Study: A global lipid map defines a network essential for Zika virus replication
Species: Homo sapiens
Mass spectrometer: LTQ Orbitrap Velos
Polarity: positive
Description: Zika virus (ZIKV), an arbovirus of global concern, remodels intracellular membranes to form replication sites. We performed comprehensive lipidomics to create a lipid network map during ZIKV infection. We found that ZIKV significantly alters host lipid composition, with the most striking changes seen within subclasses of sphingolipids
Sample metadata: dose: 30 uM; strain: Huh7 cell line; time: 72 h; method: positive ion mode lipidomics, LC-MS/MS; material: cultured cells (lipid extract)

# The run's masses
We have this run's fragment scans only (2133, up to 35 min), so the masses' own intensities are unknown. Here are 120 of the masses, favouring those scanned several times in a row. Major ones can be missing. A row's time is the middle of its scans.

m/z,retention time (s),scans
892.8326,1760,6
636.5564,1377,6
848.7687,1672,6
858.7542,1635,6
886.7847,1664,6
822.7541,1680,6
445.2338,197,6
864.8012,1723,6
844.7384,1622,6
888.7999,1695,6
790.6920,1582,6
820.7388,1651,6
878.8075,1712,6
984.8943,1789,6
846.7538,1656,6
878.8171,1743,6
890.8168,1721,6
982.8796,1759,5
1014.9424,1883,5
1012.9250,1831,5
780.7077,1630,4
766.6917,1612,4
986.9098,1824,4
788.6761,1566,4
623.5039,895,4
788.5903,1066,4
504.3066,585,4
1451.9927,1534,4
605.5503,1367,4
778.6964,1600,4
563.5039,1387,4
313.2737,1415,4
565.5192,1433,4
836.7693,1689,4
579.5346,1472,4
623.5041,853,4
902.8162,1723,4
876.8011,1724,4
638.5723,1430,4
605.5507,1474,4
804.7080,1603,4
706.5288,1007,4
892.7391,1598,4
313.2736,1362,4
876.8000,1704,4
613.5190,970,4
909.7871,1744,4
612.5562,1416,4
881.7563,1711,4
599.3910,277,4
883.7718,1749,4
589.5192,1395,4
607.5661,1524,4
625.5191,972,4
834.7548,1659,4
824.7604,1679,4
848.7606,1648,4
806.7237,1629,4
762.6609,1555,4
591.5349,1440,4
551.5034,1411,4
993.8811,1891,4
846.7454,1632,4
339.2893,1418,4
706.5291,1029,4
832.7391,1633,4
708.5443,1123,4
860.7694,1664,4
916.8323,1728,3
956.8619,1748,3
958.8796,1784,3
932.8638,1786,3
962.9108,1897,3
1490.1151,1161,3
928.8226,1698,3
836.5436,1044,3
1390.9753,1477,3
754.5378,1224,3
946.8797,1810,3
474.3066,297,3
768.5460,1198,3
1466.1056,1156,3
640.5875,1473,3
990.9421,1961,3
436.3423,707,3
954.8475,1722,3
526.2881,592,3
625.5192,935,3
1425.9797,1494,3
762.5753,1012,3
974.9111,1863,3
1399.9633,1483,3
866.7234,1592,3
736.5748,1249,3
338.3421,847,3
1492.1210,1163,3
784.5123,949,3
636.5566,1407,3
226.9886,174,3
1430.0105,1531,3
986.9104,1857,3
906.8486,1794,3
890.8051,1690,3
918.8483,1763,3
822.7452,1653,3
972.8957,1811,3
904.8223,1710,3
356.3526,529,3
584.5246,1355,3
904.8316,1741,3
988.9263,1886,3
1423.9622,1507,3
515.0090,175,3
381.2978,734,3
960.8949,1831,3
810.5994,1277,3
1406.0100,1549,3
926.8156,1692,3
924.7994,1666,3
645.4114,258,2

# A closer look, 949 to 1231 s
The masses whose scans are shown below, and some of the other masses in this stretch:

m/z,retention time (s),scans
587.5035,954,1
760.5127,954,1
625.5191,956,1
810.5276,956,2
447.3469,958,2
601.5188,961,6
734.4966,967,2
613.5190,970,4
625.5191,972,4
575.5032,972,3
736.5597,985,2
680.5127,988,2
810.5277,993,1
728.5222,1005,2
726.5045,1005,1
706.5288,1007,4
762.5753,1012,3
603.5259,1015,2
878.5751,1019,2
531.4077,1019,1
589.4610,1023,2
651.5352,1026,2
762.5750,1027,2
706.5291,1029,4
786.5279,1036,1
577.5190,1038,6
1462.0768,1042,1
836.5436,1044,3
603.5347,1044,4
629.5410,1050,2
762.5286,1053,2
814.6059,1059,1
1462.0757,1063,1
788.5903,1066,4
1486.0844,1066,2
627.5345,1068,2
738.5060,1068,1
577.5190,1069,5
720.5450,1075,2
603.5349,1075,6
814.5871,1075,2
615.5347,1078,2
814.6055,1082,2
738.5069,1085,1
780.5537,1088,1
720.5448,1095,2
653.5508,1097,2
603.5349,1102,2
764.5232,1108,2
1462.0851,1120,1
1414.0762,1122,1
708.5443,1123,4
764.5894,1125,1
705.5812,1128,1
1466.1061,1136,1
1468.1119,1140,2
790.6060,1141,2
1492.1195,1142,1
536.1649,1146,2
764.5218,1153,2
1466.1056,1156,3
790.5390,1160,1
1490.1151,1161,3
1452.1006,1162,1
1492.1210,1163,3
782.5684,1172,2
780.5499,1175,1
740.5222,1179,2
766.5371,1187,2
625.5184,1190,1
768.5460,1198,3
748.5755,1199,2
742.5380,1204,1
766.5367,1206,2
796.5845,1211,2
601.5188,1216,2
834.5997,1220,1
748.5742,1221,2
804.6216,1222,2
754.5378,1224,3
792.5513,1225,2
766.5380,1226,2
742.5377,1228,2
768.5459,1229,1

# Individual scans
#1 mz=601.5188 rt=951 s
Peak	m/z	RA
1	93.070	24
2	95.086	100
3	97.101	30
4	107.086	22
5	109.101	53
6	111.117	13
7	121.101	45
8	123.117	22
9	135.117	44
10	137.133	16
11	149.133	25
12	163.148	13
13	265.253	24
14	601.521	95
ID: Fragments: 149.133 C11H17+, 135.117 C10H15+, 121.101 C9H13+, 109.101 C8H13+, 97.101 C7H13+, 95.086 C7H11+. Likely formula C39H70O5 ([M+H-H2O]+, ion C39H69O4+).

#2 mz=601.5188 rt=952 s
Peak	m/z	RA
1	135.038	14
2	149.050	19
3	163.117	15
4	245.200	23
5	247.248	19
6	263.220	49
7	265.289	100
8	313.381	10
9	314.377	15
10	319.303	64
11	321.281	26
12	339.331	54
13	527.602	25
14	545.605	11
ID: Best ion formula, uncertain: C39H69O4+.

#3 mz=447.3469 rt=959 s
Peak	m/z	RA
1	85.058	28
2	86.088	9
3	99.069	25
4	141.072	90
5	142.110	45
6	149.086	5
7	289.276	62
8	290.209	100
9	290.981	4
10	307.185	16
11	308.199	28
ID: Best ion formula, uncertain: C28H47O4+. Much of the strong signal is not assigned to this ion.

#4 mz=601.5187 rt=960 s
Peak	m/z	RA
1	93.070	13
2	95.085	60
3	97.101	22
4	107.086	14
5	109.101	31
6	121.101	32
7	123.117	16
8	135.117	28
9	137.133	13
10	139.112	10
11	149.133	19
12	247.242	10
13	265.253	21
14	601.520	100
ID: Fragment formulas: 135.117 C10H15+, 121.101 C9H13+, 109.101 C8H13+, 95.085 C7H11+. Likely formula C39H70O5 ([M+H-H2O]+, ion C39H69O4+).

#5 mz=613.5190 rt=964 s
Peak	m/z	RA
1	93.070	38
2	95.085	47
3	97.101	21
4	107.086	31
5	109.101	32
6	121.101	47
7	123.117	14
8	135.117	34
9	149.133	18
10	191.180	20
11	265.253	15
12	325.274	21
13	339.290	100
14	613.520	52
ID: Fragments: 339.290 C21H39O3+, 95.085 C7H11+. Best ion formula, uncertain: C40H69O4+.

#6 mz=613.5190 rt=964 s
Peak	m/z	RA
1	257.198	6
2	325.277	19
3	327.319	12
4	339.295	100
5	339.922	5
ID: Ion formula C40H69O4+; adduct and structure open. This scan alone may not settle the call. Much of the strong signal is not assigned to this ion.

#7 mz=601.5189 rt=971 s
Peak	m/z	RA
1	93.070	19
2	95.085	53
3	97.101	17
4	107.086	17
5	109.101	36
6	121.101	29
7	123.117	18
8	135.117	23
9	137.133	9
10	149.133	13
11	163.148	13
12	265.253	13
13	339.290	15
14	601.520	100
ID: Likely formula C39H70O5 ([M+H-H2O]+, ion C39H69O4+).

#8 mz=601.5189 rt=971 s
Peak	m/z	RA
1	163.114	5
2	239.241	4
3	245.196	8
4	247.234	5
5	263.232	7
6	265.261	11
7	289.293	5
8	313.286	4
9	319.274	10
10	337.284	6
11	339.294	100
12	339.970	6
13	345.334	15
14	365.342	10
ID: Best ion formula, uncertain: C39H69O4+. Much of the strong signal is not assigned to this ion.

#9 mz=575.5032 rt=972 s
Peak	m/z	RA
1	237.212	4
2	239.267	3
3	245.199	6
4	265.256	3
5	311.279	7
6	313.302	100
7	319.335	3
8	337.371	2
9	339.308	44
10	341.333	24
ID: Ion formula C37H67O4+; adduct and structure open. This scan alone may not settle the call. Much of the strong signal is not assigned to this ion.

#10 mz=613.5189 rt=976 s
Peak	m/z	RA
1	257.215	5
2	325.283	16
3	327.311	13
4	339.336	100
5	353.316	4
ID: Ion formula C40H69O4+; adduct and structure open. This scan alone may not settle the call. Much of the strong signal is not assigned to this ion.

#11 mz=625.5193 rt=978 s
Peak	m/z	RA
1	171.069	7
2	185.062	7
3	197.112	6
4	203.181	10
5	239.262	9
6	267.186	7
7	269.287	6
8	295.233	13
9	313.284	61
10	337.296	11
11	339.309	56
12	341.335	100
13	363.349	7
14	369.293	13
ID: Ion formula C41H69O4+; adduct and structure open. This scan alone may not settle the call. Much of the strong signal is not assigned to this ion.

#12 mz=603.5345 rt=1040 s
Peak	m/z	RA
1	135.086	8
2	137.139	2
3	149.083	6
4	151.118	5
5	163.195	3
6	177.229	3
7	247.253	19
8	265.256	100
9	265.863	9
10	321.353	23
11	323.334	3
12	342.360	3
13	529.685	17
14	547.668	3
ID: Best ion formula, uncertain: C39H71O4+. Much of the strong signal is not assigned to this ion.

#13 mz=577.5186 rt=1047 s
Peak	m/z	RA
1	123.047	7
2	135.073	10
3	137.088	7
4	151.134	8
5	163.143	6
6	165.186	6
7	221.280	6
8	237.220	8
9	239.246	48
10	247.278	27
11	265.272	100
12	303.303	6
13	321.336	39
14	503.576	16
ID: Ion formula C37H69O4+; adduct and structure open. This scan alone may not settle the call. Much of the strong signal is not assigned to this ion.

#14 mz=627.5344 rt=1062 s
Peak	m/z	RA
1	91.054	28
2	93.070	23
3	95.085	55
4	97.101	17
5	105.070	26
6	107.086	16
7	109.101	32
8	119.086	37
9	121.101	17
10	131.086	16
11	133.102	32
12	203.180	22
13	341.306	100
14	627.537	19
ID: Peaks explained: 341.306 C21H41O3+, 95.085 C7H11+. Best ion formula, uncertain: C41H71O4+.

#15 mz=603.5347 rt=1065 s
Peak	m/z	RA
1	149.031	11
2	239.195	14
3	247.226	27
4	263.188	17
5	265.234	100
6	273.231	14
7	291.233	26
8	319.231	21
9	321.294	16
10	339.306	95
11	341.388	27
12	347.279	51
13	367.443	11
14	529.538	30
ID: Ion formula C39H71O4+; adduct and structure open. This scan alone may not settle the call. Much of the strong signal is not assigned to this ion.

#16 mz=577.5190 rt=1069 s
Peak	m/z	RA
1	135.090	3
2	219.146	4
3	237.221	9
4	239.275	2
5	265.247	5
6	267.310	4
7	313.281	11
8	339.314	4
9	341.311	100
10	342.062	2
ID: Ion formula C37H69O4+; adduct and structure open. This scan alone may not settle the call. Much of the strong signal is not assigned to this ion.

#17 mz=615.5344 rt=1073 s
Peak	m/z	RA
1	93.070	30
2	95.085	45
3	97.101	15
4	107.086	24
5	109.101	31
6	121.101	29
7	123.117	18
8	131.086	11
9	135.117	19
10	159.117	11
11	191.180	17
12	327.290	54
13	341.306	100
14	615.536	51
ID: Assigned product ions: 341.306 C21H41O3+, 327.290 C20H39O3+, 95.085 C7H11+. Best ion formula, uncertain: C40H71O4+.

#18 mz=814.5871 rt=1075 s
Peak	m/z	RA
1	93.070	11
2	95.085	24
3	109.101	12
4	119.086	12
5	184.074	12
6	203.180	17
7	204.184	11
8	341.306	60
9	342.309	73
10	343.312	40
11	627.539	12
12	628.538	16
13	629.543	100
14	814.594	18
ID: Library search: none. No confident formula. By mass alone: 119.086 C9H11+, 109.101 C8H13+, 95.085 C7H11+, 93.070 C7H9+.

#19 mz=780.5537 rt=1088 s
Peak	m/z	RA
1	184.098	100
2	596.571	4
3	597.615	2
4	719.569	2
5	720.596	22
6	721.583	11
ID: Likely the lipid PC 36:5 (C44H79NO8P, [M]+).

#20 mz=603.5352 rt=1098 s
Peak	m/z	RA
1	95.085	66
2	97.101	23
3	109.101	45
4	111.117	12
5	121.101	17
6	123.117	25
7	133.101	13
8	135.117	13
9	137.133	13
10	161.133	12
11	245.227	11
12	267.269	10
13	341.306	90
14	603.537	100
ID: Assigned ions: 341.306 C21H41O3+, 109.101 C8H13+, 95.085 C7H11+. Likely formula C39H72O5 ([M+H-H2O]+, ion C39H71O4+).

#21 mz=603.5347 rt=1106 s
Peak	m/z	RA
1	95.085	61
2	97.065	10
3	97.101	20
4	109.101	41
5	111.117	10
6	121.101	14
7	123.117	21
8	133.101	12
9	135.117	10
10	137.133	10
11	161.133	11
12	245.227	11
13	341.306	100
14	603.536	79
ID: Assigned ions: 341.306 C21H41O3+, 109.101 C8H13+, 95.085 C7H11+. Best ion formula, uncertain: C39H71O4+.

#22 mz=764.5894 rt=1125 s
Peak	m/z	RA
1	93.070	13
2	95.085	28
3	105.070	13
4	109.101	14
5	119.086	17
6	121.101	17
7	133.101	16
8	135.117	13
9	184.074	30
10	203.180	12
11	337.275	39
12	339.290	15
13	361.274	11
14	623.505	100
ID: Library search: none. No confident formula. By mass alone: 133.101 C10H13+, 121.101 C9H13+, 119.086 C9H11+, 109.101 C8H13+, 95.085 C7H11+.

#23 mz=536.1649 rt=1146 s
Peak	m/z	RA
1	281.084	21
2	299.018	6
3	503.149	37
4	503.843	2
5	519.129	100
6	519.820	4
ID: Reads as siloxane background ion. This scan alone may not settle the call.

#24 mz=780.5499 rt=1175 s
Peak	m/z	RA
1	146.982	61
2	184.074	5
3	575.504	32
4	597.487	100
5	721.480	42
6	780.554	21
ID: Assigned ions: 721.480 C39H71NaO8P+, 146.982 C2H5NaO4P+. Likely formula C42H80NO8P ([M+Na]+, ion C42H80NNaO8P+). Class: Glycerophospholipids.

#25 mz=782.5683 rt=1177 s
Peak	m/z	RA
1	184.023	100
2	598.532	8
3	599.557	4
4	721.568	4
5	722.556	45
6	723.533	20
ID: Assigned ions: 723.533 C42H76O7P+, 598.532 C36H73NO3P+, 184.023 C7H6NO5+. Best ion formula, uncertain: C44H81NO8P+.

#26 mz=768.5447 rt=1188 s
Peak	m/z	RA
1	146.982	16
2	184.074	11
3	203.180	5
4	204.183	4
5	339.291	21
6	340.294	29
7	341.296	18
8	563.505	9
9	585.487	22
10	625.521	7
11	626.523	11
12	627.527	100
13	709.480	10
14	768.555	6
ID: Best ion formula, uncertain: C43H77NO8P+. Class: Glycerophospholipids. What was isolated is the M+2 isotope of that ion.

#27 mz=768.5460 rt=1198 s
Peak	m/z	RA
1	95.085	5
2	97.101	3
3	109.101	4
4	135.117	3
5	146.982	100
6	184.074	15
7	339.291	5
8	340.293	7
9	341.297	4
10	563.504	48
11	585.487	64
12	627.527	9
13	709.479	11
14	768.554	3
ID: Best ion formula, uncertain: C43H77NO8P+. What was isolated is the M+2 isotope of that ion.

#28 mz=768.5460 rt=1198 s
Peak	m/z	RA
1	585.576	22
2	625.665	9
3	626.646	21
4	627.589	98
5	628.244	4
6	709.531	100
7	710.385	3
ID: Best ion formula, uncertain: C43H77NO8P+. What was isolated is the M+2 isotope of that ion.

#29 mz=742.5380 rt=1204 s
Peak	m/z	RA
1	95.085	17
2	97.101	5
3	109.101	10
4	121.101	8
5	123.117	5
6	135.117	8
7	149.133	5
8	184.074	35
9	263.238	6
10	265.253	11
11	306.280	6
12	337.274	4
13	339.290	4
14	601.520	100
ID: Fragment formulas: 601.520 C39H69O4+, 184.074 C5H15NO4P+, 95.085 C7H11+. Ion formula C41H77NO8P+; adduct and structure open. Class: Glycerophospholipids.

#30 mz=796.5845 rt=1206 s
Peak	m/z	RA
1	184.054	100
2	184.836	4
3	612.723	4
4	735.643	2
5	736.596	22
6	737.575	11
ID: Best ion formula, uncertain: C45H83NO8P+. This scan alone may not settle the call.

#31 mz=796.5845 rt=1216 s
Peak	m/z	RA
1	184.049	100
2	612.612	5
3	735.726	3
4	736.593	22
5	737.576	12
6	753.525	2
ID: Best ion formula, uncertain: C45H83NO8P+. This scan alone may not settle the call.

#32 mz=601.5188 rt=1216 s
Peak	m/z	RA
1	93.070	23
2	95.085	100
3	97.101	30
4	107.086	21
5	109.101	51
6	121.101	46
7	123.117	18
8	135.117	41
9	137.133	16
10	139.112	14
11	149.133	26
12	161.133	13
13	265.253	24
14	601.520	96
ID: Peaks explained: 109.101 C8H13+, 95.085 C7H11+. Likely formula C39H70O5 ([M+H-H2O]+, ion C39H69O4+).

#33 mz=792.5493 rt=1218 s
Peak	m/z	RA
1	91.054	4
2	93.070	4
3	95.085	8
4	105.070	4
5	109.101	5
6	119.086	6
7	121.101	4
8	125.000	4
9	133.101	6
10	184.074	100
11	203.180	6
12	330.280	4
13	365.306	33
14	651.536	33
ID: Fragment formulas: 365.306 C23H41O3+, 203.180 C15H23+, 184.074 C5H15NO4P+, 133.101 C10H13+, 119.086 C9H11+, 95.085 C7H11+. The ion is best explained as C45H79NO8P+.

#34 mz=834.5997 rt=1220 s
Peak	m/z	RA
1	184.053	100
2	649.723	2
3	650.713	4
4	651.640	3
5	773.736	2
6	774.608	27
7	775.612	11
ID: A weak lead: PC 40:6, C48H84NO8P, [M+H]+.

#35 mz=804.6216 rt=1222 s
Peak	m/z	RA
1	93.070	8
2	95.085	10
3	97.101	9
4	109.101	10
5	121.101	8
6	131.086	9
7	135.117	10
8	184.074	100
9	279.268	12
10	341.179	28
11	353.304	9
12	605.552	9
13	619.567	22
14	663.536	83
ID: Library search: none. No confident formula. By mass alone: 135.117 C10H15+, 131.086 C10H11+, 109.101 C8H13+, 97.101 C7H13+, 95.085 C7H11+.

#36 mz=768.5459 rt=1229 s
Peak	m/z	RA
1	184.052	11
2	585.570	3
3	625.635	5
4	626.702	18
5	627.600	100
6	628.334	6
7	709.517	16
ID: Ion formula C43H77NO8P+; adduct and structure open. What was isolated is the M+2 isotope of that ion.

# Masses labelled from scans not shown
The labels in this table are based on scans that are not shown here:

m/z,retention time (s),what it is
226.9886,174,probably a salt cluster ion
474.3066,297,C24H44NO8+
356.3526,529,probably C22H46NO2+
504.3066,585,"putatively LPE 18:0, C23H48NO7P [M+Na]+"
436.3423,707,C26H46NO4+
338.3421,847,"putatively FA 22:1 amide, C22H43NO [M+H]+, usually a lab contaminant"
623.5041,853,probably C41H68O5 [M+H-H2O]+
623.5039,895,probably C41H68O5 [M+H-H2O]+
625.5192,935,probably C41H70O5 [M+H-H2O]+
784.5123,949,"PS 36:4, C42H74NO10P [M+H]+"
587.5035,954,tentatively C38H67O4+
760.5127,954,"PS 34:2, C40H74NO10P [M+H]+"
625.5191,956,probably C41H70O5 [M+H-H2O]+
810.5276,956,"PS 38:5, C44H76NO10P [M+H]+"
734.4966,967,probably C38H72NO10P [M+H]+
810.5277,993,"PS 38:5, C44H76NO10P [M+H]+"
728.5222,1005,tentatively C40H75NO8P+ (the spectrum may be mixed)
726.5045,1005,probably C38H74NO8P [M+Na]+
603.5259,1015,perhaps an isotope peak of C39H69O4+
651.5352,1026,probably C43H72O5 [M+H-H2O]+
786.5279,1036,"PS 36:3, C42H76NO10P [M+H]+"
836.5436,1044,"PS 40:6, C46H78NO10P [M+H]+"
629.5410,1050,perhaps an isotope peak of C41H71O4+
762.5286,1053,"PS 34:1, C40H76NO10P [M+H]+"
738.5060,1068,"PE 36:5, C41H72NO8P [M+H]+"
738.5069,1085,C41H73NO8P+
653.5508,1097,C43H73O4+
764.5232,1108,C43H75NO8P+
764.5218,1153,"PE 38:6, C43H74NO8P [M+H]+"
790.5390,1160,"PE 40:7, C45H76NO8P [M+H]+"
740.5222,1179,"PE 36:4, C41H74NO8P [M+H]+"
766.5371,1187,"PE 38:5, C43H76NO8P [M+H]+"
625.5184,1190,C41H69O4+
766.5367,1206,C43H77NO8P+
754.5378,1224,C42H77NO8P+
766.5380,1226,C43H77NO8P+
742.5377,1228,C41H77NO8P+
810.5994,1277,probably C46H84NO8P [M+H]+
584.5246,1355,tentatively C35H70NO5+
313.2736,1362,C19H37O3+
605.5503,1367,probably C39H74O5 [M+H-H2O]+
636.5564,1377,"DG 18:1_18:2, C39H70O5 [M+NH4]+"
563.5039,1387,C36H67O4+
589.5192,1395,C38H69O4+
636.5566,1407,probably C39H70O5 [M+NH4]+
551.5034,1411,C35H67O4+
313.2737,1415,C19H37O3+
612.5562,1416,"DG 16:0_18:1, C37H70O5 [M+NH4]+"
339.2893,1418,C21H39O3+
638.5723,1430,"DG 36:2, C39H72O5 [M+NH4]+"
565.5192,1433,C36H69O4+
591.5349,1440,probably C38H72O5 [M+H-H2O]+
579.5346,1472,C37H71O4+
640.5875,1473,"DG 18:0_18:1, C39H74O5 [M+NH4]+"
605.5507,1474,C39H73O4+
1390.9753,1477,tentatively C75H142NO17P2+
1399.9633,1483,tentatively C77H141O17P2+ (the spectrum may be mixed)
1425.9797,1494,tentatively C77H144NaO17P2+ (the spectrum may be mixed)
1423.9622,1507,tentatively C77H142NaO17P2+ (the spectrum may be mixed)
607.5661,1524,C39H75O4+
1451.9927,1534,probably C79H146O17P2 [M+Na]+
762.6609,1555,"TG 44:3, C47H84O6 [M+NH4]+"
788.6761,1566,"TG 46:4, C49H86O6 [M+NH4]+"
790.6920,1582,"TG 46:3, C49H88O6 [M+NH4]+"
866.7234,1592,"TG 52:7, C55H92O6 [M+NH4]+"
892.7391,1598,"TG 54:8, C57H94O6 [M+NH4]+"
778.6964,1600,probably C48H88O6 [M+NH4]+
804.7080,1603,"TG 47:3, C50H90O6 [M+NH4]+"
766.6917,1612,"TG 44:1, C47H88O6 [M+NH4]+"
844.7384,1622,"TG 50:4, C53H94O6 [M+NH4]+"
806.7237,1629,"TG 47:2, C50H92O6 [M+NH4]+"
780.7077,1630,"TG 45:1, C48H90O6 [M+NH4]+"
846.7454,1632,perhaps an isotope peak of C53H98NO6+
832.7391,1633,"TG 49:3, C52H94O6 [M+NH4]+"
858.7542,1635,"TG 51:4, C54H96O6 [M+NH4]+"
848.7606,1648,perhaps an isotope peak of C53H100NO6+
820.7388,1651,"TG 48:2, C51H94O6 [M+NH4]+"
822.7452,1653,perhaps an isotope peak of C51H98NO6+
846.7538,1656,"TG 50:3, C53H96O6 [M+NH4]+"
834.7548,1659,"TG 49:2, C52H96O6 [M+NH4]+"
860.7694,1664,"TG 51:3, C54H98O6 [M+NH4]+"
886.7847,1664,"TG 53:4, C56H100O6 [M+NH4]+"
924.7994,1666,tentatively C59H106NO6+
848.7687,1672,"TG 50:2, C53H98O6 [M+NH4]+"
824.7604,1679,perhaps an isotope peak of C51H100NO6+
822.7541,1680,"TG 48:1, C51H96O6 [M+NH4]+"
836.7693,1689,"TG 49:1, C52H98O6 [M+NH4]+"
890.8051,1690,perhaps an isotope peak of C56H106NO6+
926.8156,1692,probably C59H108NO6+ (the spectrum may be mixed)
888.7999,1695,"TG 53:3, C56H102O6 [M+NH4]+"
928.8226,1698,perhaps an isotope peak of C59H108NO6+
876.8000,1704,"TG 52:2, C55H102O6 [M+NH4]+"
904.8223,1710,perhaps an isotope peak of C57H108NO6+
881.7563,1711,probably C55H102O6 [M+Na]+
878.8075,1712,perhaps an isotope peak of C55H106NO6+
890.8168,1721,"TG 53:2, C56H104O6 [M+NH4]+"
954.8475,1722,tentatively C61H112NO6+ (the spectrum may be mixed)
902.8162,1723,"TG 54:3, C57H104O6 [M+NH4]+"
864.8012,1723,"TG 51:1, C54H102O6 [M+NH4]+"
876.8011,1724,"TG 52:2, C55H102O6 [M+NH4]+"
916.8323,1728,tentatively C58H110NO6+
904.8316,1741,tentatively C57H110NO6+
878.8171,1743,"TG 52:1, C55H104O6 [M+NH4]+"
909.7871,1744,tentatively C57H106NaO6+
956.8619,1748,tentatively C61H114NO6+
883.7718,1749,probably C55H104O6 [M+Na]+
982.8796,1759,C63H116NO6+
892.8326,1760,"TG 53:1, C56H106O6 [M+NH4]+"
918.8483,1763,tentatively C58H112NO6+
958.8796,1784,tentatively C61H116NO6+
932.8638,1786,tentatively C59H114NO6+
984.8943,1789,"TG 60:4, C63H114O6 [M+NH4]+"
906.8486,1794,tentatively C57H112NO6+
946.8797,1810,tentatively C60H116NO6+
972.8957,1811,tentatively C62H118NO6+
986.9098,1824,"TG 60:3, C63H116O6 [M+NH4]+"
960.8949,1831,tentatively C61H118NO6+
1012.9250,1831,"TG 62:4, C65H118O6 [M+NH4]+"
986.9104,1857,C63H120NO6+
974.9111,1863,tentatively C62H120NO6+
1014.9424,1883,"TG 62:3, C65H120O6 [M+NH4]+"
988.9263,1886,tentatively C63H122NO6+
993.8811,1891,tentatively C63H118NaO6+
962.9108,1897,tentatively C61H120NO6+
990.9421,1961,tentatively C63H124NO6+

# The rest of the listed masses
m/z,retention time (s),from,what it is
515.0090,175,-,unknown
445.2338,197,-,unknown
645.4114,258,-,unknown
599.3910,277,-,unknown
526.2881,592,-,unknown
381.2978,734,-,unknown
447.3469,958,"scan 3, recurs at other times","tentatively C28H47O4+ (the spectrum may be mixed) (perhaps background, or a peak's tail)"
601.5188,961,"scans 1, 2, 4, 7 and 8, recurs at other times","probably C39H70O5 [M+H-H2O]+ (perhaps background, or a peak's tail)"
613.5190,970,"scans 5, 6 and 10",tentatively C40H69O4+
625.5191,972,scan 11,probably C41H69O4+ (the spectrum may be mixed)
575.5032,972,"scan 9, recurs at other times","probably C37H67O4+ (the spectrum may be mixed) (perhaps background, or a peak's tail)"
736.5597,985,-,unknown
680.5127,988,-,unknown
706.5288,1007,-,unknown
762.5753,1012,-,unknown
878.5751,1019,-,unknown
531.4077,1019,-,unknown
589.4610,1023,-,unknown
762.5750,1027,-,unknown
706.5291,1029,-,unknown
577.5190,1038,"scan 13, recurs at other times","probably C37H69O4+ (the spectrum may be mixed) (perhaps background, or a peak's tail)"
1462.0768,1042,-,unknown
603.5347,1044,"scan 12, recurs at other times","tentatively C39H71O4+ (the spectrum may be mixed) (perhaps background, or a peak's tail)"
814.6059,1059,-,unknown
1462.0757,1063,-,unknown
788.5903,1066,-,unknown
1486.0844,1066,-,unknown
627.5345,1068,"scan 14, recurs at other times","tentatively C41H71O4+ (perhaps background, or a peak's tail)"
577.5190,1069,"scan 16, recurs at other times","probably C37H69O4+ (the spectrum may be mixed) (perhaps background, or a peak's tail)"
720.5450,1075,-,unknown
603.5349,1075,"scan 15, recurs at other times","probably C39H71O4+ (the spectrum may be mixed) (perhaps background, or a peak's tail)"
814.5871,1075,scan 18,unknown
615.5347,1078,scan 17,tentatively C40H71O4+
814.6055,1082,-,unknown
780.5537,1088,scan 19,"likely PC 36:5, C44H79NO8P [M]+"
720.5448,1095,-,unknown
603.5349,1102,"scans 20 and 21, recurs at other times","probably C39H72O5 [M+H-H2O]+ (perhaps background, or a peak's tail)"
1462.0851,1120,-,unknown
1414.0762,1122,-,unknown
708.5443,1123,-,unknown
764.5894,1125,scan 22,unknown
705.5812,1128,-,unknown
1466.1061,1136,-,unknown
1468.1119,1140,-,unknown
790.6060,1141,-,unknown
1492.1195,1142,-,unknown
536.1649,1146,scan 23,probably a siloxane background ion
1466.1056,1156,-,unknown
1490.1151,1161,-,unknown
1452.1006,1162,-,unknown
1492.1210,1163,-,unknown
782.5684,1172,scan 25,tentatively C44H81NO8P+
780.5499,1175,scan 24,probably C42H80NO8P [M+Na]+
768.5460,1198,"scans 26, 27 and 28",perhaps an isotope peak of C43H77NO8P+
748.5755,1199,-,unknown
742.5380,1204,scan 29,C41H77NO8P+
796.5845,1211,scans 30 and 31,tentatively C45H83NO8P+
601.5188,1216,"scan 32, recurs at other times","probably C39H70O5 [M+H-H2O]+ (perhaps background, or a peak's tail)"
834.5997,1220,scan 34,"tentatively PC 40:6, C48H84NO8P [M+H]+"
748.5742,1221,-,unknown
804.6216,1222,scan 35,unknown
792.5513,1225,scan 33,C45H79NO8P+
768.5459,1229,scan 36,perhaps an isotope peak of C43H77NO8P+
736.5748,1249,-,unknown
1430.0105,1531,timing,probably [M+H]+ of the molecule that gives 1451.9927 (C79H146O17P2)
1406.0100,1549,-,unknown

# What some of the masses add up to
- At 1534 s, 2 masses probably come from one molecule, C79H146O17P2: 1451.9927 [M+Na]+ and 1430.0105 [M+H]+.